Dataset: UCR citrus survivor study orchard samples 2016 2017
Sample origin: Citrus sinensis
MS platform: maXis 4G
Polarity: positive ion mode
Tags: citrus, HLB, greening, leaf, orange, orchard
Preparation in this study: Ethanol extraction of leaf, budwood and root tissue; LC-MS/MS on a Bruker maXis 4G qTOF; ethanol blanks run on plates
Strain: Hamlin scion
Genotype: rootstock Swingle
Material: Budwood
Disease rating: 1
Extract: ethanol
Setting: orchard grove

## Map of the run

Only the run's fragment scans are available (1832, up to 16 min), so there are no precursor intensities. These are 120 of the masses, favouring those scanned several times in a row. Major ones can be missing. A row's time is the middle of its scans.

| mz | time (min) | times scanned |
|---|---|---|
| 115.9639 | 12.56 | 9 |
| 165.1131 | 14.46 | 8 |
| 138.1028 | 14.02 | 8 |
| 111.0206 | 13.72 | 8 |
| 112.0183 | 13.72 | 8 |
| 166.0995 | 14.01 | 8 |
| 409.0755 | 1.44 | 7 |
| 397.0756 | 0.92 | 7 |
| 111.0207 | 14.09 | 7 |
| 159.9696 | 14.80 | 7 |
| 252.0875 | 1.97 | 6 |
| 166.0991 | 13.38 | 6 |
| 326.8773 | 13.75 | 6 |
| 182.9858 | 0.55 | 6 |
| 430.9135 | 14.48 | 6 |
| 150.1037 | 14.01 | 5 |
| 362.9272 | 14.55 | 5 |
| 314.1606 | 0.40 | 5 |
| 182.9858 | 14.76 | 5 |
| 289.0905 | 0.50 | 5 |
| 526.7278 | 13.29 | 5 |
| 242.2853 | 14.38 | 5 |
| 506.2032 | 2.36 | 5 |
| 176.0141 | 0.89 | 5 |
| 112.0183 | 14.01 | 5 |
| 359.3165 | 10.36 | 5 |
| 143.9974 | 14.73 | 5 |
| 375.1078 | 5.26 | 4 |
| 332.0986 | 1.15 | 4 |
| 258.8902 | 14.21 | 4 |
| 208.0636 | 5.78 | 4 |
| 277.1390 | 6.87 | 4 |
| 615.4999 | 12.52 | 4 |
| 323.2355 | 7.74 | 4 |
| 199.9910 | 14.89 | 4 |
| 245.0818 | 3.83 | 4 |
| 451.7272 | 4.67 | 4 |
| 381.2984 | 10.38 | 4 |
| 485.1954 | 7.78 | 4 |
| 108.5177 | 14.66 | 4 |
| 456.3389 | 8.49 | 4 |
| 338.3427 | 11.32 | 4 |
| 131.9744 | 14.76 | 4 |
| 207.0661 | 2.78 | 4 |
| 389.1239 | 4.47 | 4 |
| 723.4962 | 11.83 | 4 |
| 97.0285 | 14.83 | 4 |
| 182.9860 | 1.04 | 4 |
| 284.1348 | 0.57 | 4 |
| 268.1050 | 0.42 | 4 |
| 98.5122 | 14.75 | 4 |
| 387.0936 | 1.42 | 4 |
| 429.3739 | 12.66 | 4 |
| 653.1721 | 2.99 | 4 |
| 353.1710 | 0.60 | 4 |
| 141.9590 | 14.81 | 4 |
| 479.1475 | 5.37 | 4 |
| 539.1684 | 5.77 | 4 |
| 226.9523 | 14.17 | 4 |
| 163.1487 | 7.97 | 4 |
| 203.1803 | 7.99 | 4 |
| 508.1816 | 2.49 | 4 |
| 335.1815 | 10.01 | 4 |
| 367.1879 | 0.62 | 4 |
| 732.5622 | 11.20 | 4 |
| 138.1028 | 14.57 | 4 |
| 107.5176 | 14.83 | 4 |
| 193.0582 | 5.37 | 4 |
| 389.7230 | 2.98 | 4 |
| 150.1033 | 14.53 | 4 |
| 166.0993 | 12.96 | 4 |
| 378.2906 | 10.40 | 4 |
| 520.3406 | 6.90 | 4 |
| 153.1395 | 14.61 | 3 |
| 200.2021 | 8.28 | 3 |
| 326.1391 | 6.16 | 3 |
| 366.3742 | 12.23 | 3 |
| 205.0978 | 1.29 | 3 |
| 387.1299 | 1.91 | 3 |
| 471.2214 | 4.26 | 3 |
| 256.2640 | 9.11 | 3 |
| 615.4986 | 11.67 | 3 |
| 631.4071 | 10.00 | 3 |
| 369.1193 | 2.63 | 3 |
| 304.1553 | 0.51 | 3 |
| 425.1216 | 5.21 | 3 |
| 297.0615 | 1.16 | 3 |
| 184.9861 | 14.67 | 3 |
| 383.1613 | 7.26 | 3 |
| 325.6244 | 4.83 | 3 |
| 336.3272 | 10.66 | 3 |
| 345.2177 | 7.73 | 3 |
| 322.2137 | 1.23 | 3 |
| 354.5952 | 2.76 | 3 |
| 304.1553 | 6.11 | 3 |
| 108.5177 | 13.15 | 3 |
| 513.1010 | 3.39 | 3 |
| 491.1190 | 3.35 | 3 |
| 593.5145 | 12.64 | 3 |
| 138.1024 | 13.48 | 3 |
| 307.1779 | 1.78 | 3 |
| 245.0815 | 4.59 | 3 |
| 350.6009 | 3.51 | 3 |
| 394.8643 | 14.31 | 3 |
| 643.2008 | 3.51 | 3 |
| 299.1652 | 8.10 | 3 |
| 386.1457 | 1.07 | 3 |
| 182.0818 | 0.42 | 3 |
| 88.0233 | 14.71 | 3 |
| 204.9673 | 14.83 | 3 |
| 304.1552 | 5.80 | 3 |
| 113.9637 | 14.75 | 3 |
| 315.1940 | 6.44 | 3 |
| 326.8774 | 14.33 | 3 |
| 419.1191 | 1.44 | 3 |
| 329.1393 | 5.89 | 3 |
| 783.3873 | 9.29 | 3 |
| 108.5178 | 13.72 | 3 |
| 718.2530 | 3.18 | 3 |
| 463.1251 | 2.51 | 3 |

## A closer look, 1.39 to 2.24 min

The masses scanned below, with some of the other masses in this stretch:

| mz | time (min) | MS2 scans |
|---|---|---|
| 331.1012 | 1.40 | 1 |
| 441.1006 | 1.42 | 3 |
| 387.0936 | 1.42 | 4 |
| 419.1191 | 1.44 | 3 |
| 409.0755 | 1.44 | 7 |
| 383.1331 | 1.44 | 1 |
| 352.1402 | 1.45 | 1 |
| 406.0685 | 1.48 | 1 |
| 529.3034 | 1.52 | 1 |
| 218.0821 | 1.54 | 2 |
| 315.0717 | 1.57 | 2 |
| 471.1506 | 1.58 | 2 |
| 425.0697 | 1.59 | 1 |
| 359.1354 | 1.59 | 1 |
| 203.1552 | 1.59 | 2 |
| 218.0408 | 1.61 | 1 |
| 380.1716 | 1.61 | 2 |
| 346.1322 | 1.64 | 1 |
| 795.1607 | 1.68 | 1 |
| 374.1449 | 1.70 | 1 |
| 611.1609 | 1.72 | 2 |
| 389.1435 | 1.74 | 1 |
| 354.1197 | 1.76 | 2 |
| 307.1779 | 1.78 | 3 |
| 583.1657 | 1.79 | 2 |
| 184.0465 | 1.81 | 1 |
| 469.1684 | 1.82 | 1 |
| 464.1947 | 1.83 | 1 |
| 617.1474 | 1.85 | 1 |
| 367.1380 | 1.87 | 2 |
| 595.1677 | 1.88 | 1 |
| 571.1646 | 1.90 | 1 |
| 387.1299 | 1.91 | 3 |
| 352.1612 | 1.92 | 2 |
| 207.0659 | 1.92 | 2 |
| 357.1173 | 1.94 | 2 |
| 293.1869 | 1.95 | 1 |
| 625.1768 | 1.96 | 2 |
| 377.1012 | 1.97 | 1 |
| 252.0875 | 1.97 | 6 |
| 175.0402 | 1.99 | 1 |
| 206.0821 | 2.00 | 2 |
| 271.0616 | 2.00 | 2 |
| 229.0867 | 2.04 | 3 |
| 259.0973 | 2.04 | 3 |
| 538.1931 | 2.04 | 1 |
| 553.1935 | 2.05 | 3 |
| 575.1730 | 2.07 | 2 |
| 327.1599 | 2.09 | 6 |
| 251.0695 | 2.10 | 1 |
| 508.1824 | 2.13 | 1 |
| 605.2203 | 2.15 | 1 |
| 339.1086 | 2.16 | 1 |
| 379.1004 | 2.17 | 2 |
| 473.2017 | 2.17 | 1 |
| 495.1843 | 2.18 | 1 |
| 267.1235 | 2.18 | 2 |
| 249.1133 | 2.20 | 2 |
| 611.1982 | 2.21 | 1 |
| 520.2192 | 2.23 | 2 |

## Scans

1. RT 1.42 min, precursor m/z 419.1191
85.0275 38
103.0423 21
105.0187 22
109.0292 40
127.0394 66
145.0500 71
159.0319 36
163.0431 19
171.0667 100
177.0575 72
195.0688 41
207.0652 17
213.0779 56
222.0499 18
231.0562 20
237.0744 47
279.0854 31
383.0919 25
Ion C17H23O12+, likely [M+H]+ of C17H22O12; structure open. Likely class: Organooxygen compounds.
Candidates for C17H22O12 [M+H]+, with the chance of each: COc1cc(OC2OC(COC(=O)CC(=O)O)C(O)C(O)C2O)cc(OC)c1O (in silico) (10%); COc1cc(OC2OC(COC(=O)CC(=O)O)C(O)C(O)C2O)cc(O)c1OC (in silico) (3%); other (87%)
Peak formulas, by exact mass: 279.0854: C14H15O6+; 237.0744: C12H13O5+; 213.0779: C10H13O5+; 207.0652: C11H11O4+; 171.0667: C8H11O4+; 145.0500: C6H9O4+; 127.0394: C6H7O3+; 109.0292: C6H5O2+; 105.0187: C3H5O4+; 85.0275: C4H5O2+

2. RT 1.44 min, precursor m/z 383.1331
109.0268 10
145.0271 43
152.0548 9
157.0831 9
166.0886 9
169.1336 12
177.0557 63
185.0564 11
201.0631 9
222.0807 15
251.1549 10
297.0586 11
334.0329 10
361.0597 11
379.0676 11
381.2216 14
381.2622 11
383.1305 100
Ion formula probably C16H24NaO9+. This ion alone may not settle the call.

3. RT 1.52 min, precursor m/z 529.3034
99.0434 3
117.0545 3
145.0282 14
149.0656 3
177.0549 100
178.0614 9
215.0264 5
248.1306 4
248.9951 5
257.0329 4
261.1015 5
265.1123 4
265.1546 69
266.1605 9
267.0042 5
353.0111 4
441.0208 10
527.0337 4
The ion is C28H41N4O6+. Likely class: Cinnamic acids and derivatives.
Peak formulas, by exact mass: 265.1546: C14H21N2O3+; 261.1015: C17H13N2O+; 178.0614: C8H8N3O2+; 177.0549: C10H9O3+; 145.0282: C9H5O2+

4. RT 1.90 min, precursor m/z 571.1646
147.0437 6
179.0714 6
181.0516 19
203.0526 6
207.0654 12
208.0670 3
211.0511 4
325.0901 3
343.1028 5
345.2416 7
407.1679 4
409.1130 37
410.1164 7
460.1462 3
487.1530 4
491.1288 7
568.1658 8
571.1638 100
The ion is C23H32NaO15+.
Peak formulas, by exact mass: 571.1638: precursor; 207.0654: C11H11O4+; 203.0526: C6H12NaO6+; 181.0516: C9H9O4+; 179.0714: C10H11O3+; 147.0437: C9H7O2+

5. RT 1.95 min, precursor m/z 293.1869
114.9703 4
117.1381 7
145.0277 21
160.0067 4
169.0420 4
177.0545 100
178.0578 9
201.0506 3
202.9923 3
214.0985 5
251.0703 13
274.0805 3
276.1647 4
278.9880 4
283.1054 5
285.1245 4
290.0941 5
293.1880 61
Ion C16H25N2O3+, likely [M+H]+ of C16H24N2O3; structure open. Likely class: Cinnamic acids and derivatives. A better scan would help confirm this.
Candidates for C16H24N2O3 [M+H]+, with the chance of each: COc1cc(C=CC(=O)NCCCCCCN)ccc1O (in silico) (12%); CNCCCCCNC(=O)C=Cc1ccc(O)c(OC)c1 (in silico) (4%); other (84%)
Peak formulas, by exact mass: 293.1880: precursor; 177.0545: C10H9O3+; 145.0277: C9H5O2+; 117.1381: C6H17N2+

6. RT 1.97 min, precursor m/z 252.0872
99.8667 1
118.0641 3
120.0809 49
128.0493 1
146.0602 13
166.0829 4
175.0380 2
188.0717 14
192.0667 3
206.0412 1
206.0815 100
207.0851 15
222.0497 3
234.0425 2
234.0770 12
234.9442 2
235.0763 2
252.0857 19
The ion is C12H14NO5+. Likely class: Carboxylic acids and derivatives.
Peak formulas, by exact mass: 252.0857: precursor; 234.0770: C12H12NO4+ (H2O lost); 206.0815: C11H12NO3+ (CH2O2 lost); 188.0717: C11H10NO2+ (CH2O2 + H2O lost); 146.0602: C9H8NO+; 120.0809: C8H10N+

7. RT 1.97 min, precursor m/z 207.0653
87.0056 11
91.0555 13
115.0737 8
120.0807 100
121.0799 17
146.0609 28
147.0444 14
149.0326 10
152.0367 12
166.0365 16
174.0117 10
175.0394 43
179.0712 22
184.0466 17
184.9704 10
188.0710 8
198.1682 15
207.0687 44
Precursor loses CO to 179.0712, CH4O to 175.0394, C2H4O2 to 147.0444. Small ions: 91.0555 C7H7+.

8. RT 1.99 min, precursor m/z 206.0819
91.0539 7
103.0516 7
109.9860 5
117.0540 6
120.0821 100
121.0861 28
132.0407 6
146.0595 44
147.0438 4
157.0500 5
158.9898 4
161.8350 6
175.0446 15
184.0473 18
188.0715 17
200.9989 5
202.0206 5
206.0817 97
Ion C11H12NO3+, likely [M+H]+ of C11H11NO3; structure open. A better scan would help confirm this.
Peak formulas, by exact mass: 206.0817: precursor; 188.0715: C11H10NO2+ (H2O lost); 147.0438: C9H7O2+ (C2H5NO lost); 146.0595: C9H8NO+ (C2H4O2 lost); 120.0821: C8H10N+ (C3H2O3 lost); 117.0540: C5H9O3+ (C6H3N lost); 91.0539: C7H7+

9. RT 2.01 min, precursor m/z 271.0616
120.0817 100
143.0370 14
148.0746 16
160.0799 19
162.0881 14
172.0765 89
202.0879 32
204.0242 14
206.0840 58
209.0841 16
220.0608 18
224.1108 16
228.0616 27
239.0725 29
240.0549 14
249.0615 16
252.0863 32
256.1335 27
Small ions: 120.0817 C8H10N+. Often a marker: 120.0817 (phenylalanine immonium); isomers are possible.

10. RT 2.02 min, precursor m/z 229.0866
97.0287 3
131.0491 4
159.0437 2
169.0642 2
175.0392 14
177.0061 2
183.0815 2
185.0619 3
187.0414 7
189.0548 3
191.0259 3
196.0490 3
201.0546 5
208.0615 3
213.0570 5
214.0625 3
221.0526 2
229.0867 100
Ion C14H13O3+, likely [M+H]+ of C14H12O3; structure open.
Candidates for C14H12O3 [M+H]+, with the chance of each: Seselin, CC1(C)C=Cc2c(ccc3ccc(=O)oc23)O1 (18%); Xanthyletin, CC1(C)C=Cc2cc3ccc(=O)oc3cc2O1 (11%); other (71%)
Peak formulas, by exact mass: 229.0867: precursor; 213.0570: C13H9O3+ (CH4 lost); 201.0546: C12H9O3+ (C2H4 lost); 189.0548: C11H9O3+ (C3H4 lost); 185.0619: C12H9O2+ (C2H4O lost); 183.0815: C13H11O+ (CH2O2 lost); 175.0392: C10H7O3+ (C4H6 lost); 169.0642: C12H9O+ (C2H4O2 lost); 159.0437: C10H7O2+ (C4H6O lost); 131.0491: C9H7O+ (C5H6O2 lost); 97.0287: C5H5O2+

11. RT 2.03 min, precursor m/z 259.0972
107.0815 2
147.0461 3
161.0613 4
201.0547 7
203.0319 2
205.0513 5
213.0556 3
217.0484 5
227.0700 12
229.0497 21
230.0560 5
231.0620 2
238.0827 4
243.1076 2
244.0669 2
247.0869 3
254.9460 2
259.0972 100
Tentatively Xanthoxyletin, COc1c2c(cc3oc(=O)ccc13)OC(C)(C)C=C2 or a related isomer (C15H14O4, [M+H]+).
Candidates for C15H14O4 [M+H]+, with the chance of each: Xanthoxyletin, COc1c2c(cc3oc(=O)ccc13)OC(C)(C)C=C2 (8%); 4-methoxy-8,8-dimethylpyrano[2,3-f]chromen-2-one, COc1cc(=O)oc2c3c(ccc12)OC(C)(C)C=C3 (8%); 5-Methoxyseselin, COc1cc2c(c3oc(=O)ccc13)C=CC(C)(C)O2 (7%); Alloxanthoxyletin, COc1cc2oc(=O)ccc2c2c1C=CC(C)(C)O2 (5%); Luvangetin, COc1c2c(cc3ccc(=O)oc13)C=CC(C)(C)O2 (4%); other (68%)
Peak formulas, by exact mass: 259.0972: precursor; 229.0497: C13H9O4+ (C2H6 lost); 227.0700: C14H11O3+ (CH4O lost); 217.0484: C12H9O4+ (C3H6 lost); 213.0556: C13H9O3+ (C2H6O lost); 205.0513: C11H9O4+ (C4H6 lost); 201.0547: C12H9O3+ (C3H6O lost); 161.0613: C10H9O2+ (C5H6O2 lost)

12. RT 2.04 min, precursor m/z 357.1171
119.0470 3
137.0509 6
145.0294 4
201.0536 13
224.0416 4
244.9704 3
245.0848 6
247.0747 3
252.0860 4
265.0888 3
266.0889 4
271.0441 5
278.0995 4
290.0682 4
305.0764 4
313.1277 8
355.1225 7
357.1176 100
The ion is C16H21O9+. A better scan would help confirm this.

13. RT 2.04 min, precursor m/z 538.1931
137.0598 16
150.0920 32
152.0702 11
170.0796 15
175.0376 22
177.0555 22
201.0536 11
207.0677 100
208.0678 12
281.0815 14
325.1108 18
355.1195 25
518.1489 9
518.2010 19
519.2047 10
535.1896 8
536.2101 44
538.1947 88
Ion C25H32NO12+, likely [M+H]+ of C25H31NO12; structure open. A better scan would help confirm this.
Candidates for C25H31NO12 [M+H]+, with the chance of each: COc1cc(C=CC(=O)OCC2OC(OCc3cnc(C)c(O)c3CO)C(O)C(O)C2O)cc(OC)c1O (in silico) (16%); other (84%)
Peak formulas, by exact mass: 538.1947: precursor; 355.1195: C20H19O6+; 281.0815: C17H13O4+; 201.0536: C12H9O3+; 177.0555: C10H9O3+; 152.0702: C8H10NO2+; 150.0920: C9H12NO+; 137.0598: C8H9O2+

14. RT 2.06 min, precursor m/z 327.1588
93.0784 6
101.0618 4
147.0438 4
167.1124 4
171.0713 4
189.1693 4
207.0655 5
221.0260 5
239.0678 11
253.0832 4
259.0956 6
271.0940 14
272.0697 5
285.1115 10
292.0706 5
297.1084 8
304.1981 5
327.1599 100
Ion formula probably C20H23O4+.

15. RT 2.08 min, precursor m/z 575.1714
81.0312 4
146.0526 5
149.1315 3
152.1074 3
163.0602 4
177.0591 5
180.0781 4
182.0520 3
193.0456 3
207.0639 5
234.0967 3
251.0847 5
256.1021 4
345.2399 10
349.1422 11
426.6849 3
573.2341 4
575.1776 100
Ion formula probably C26H32NaO13+. A better scan would help confirm this.

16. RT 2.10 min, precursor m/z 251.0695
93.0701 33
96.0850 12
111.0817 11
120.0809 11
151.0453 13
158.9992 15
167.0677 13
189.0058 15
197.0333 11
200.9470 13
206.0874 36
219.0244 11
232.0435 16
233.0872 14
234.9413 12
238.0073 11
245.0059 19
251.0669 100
Small ions: 111.0817 C7H11O+, 93.0701 C7H9+.

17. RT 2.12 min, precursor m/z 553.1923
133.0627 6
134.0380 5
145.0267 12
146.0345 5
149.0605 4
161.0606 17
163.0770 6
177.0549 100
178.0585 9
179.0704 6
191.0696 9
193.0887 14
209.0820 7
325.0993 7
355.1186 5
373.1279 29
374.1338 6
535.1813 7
Ion C26H33O13+, likely [M+H]+ of C26H32O13; structure open.
Peak formulas, by exact mass: 535.1813: C26H31O12+ (H2O lost); 373.1279: C20H21O7+; 355.1186: C20H19O6+; 209.0820: C11H13O4+; 191.0696: C11H11O3+; 179.0704: C10H11O3+; 177.0549: C10H9O3+; 163.0770: C10H11O2+; 161.0606: C10H9O2+; 149.0605: C9H9O2+

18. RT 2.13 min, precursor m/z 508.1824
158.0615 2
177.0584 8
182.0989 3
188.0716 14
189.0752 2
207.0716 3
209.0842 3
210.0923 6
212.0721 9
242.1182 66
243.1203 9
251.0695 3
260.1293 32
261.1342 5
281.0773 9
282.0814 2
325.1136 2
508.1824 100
Ion C24H30NO11+, likely [M+H]+ of C24H29NO11; structure open.
Peak formulas, by exact mass: 508.1824: precursor; 260.1293: C15H18NO3+; 251.0695: C16H11O3+; 242.1182: C15H16NO2+; 212.0721: C13H10NO2+; 210.0923: C14H12NO+; 188.0716: C11H10NO2+

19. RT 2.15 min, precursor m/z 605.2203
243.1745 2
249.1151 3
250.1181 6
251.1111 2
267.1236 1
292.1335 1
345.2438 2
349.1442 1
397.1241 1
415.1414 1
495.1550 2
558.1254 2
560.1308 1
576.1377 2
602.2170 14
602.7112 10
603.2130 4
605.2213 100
Ion formula probably C28H38NaO13+.

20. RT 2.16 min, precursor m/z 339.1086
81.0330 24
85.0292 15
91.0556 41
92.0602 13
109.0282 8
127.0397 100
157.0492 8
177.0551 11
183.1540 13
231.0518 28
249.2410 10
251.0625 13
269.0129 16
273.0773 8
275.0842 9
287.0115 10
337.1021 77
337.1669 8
Ion formula probably C16H19O8+.
Peak formulas, by exact mass: 273.0773: C15H13O5+; 231.0518: C9H11O7+; 177.0551: C10H9O3+; 157.0492: C7H9O4+; 127.0397: C6H7O3+; 109.0282: C6H5O2+; 91.0556: C7H7+; 85.0292: C4H5O2+; 81.0330: C5H5O+

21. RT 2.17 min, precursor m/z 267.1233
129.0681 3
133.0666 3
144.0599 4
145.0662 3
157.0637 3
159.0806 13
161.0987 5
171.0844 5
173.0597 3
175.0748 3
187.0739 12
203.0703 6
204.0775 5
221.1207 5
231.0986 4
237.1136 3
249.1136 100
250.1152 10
Ion C14H19O5+, likely [M+H]+ of C14H18O5; structure open.
Peak formulas, by exact mass: 249.1136: C14H17O4+ (H2O lost); 203.0703: C12H11O3+; 159.0806: C11H11O+

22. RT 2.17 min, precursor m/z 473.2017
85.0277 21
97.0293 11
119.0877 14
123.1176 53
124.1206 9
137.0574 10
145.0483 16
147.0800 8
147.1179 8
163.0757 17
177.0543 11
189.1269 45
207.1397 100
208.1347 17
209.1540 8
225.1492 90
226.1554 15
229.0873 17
Ion C22H33O11+, likely [M+H]+ of C22H32O11; structure open.
Peak formulas, by exact mass: 229.0873: C14H13O3+; 225.1492: C13H21O3+; 209.1540: C13H21O2+; 207.1397: C13H19O2+; 189.1269: C13H17O+; 177.0543: C10H9O3+; 163.0757: C10H11O2+; 147.1179: C11H15+; 147.0800: C10H11O+; 123.1176: C9H15+; 97.0293: C5H5O2+; 85.0277: C4H5O2+

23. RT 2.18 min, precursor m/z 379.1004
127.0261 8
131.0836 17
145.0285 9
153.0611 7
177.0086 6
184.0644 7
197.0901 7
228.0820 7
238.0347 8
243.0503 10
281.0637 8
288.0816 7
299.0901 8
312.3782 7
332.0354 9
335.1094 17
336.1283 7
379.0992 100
The ion is C16H20NaO9+. This ion alone may not settle the call.

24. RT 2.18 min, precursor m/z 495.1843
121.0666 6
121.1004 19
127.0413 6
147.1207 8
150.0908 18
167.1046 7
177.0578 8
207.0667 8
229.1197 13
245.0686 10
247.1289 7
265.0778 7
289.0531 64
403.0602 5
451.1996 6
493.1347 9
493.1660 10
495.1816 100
Appears at about the same time as scan 22, and together they fit one molecule, C22H32O11, as [M+H]+ there and [M+Na]+ here. So this ion is probably C22H32NaO11+.
Peak formulas, by exact mass: 495.1816: precursor; 289.0531: C9H14NaO9+; 229.1197: C13H18NaO2+; 207.0667: C11H11O4+; 167.1046: C8H16NaO2+; 121.0666: C8H9O+

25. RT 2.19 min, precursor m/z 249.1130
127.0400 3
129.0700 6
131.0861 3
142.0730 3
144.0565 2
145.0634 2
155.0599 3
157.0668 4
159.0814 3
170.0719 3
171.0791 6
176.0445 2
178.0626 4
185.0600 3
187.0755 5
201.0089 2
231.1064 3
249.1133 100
The ion is C14H17O4+.

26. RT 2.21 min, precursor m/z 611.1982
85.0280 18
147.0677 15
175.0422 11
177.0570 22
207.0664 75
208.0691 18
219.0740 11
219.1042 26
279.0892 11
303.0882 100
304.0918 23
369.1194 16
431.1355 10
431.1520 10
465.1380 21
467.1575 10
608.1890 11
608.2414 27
[M+H]+ of C28H34O15; probably Hesperidin, COc1ccc(C2CC(=O)c3c(O)cc(OC4OC(COC5OC(C)C(O)C(O)C5O)C(O)C(O)C4O)cc3O2)cc1O or a near isomer.
Candidates for C28H34O15 [M+H]+, with the chance of each: Hesperidin, COc1ccc(C2CC(=O)c3c(O)cc(OC4OC(COC5OC(C)C(O)C(O)C5O)C(O)C(O)C4O)cc3O2)cc1O (29%); Neohesperidin, COc1ccc(C2CC(=O)c3c(O)cc(OC4OC(CO)C(O)C(O)C4OC4OC(C)C(O)C(O)C4O)cc3O2)cc1O (10%); COc1ccc(C=CC(=O)c2c(O)cc(OC3OC(CO)C(O)C(O)C3OC3OC(C)C(O)C(O)C3O)cc2O)cc1O (5%); Clematin, COc1cc(C2CC(=O)c3c(O)cc(OC4OC(COC5OC(C)C(O)C(O)C5O)C(O)C(O)C4O)cc3O2)ccc1O (4%); other (52%)
Peak formulas, by exact mass: 467.1575: C22H27O11+; 465.1380: C22H25O11+; 431.1520: C26H23O6+; 431.1355: C22H23O9+; 369.1194: C17H21O9+; 303.0882: C16H15O6+; 279.0892: C14H15O6+; 219.1042: C13H15O3+; 207.0664: C11H11O4+; 85.0280: C4H5O2+

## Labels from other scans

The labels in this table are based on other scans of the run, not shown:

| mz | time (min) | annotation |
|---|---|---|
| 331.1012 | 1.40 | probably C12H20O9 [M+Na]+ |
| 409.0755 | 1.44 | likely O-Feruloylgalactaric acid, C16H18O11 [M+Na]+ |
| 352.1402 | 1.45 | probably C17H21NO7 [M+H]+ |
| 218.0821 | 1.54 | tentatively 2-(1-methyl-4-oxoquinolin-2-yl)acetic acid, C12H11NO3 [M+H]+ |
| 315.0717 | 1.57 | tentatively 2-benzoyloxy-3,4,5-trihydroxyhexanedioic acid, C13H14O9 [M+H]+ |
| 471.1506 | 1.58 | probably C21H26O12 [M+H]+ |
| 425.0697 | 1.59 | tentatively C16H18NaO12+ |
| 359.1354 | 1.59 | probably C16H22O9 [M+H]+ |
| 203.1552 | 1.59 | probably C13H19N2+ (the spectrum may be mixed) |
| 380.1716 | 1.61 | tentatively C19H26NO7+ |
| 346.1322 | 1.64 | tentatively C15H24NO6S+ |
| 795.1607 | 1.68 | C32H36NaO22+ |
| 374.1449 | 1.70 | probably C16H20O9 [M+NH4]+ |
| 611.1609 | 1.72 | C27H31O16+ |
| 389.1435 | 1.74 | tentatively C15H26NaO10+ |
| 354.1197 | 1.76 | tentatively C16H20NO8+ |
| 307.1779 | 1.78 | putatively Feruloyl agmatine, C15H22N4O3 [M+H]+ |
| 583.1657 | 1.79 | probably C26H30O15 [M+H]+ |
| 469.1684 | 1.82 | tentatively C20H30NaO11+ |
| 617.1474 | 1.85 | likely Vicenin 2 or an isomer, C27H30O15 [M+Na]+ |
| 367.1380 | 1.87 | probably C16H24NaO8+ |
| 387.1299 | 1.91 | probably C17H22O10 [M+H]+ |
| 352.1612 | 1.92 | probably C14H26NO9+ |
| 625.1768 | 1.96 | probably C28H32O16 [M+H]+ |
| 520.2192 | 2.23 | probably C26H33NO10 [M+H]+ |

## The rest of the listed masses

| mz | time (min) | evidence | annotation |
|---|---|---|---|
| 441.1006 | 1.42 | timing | probably [M+Na]+ of the molecule that gives 419.1191 (C17H22O12) |
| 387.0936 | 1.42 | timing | probably [M+H]+ of the molecule that gives 409.0755 (likely O-Feruloylgalactaric acid) |
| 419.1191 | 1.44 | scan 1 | probably C17H22O12 [M+H]+ |
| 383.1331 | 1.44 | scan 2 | tentatively C16H24NaO9+ |
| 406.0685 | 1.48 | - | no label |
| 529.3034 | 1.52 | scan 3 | C28H41N4O6+ |
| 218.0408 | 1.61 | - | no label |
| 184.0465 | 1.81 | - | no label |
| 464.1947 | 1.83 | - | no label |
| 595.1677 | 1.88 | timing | probably [M+H]+ of the molecule that gives 617.1474 (likely Vicenin 2 or an isomer) |
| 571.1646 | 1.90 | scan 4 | C23H32NaO15+ |
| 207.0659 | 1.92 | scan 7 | no label |
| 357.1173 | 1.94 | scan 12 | probably C16H21O9+ |
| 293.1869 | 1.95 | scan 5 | probably C16H24N2O3 [M+H]+ |
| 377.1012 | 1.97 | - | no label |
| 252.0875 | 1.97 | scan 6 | C12H14NO5+ |
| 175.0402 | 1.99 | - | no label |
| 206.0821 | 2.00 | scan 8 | probably C11H11NO3 [M+H]+ |
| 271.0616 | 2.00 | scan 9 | no label |
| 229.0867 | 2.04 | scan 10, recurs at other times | probably C14H12O3 [M+H]+ (perhaps background, or a peak's tail) |
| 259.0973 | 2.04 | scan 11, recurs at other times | tentatively Xanthoxyletin or an isomer, C15H14O4 [M+H]+ (perhaps background, or a peak's tail) |
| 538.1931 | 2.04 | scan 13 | probably C25H31NO12 [M+H]+ |
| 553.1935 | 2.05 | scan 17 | probably C26H32O13 [M+H]+ |
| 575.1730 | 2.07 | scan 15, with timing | probably [M+Na]+ of the molecule that gives 553.1935 (C26H32O13) |
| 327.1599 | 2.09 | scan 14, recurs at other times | tentatively C20H23O4+ (perhaps background, or a peak's tail) |
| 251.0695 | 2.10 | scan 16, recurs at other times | no label (perhaps background, or a peak's tail) |
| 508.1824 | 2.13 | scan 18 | probably C24H29NO11 [M+H]+ |
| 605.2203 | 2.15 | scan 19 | tentatively C28H38NaO13+ |
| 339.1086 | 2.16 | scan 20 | tentatively C16H19O8+ |
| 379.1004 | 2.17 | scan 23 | probably C16H20NaO9+ |
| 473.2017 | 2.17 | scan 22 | probably C22H32O11 [M+H]+ |
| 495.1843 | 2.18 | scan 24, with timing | probably [M+Na]+ of the molecule that gives 473.2017 (C22H32O11) |
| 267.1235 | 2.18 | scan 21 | probably C14H18O5 [M+H]+ |
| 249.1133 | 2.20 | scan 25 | probably C14H17O4+ |
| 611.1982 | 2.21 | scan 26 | likely Hesperidin or an isomer, C28H34O15 [M+H]+ |

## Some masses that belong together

- At 1.44 min, 2 masses probably come from one molecule, C17H22O12: 419.1191 [M+H]+ and 441.1006 [M+Na]+.
- At 1.44 min, 2 masses probably come from one molecule, likely O-Feruloylgalactaric acid (C16H18O11): 409.0755 [M+Na]+ and 387.0936 [M+H]+.
- At 1.85 min, 2 masses probably come from one molecule, likely Vicenin 2 or an isomer (C27H30O15): 617.1474 [M+Na]+ and 595.1677 [M+H]+.
- At 2.05 min, 2 masses probably come from one molecule, C26H32O13: 553.1935 [M+H]+ and 575.1730 [M+Na]+.
- At 2.17 min, 2 masses probably come from one molecule, C22H32O11: 473.2017 [M+H]+ and 495.1843 [M+Na]+.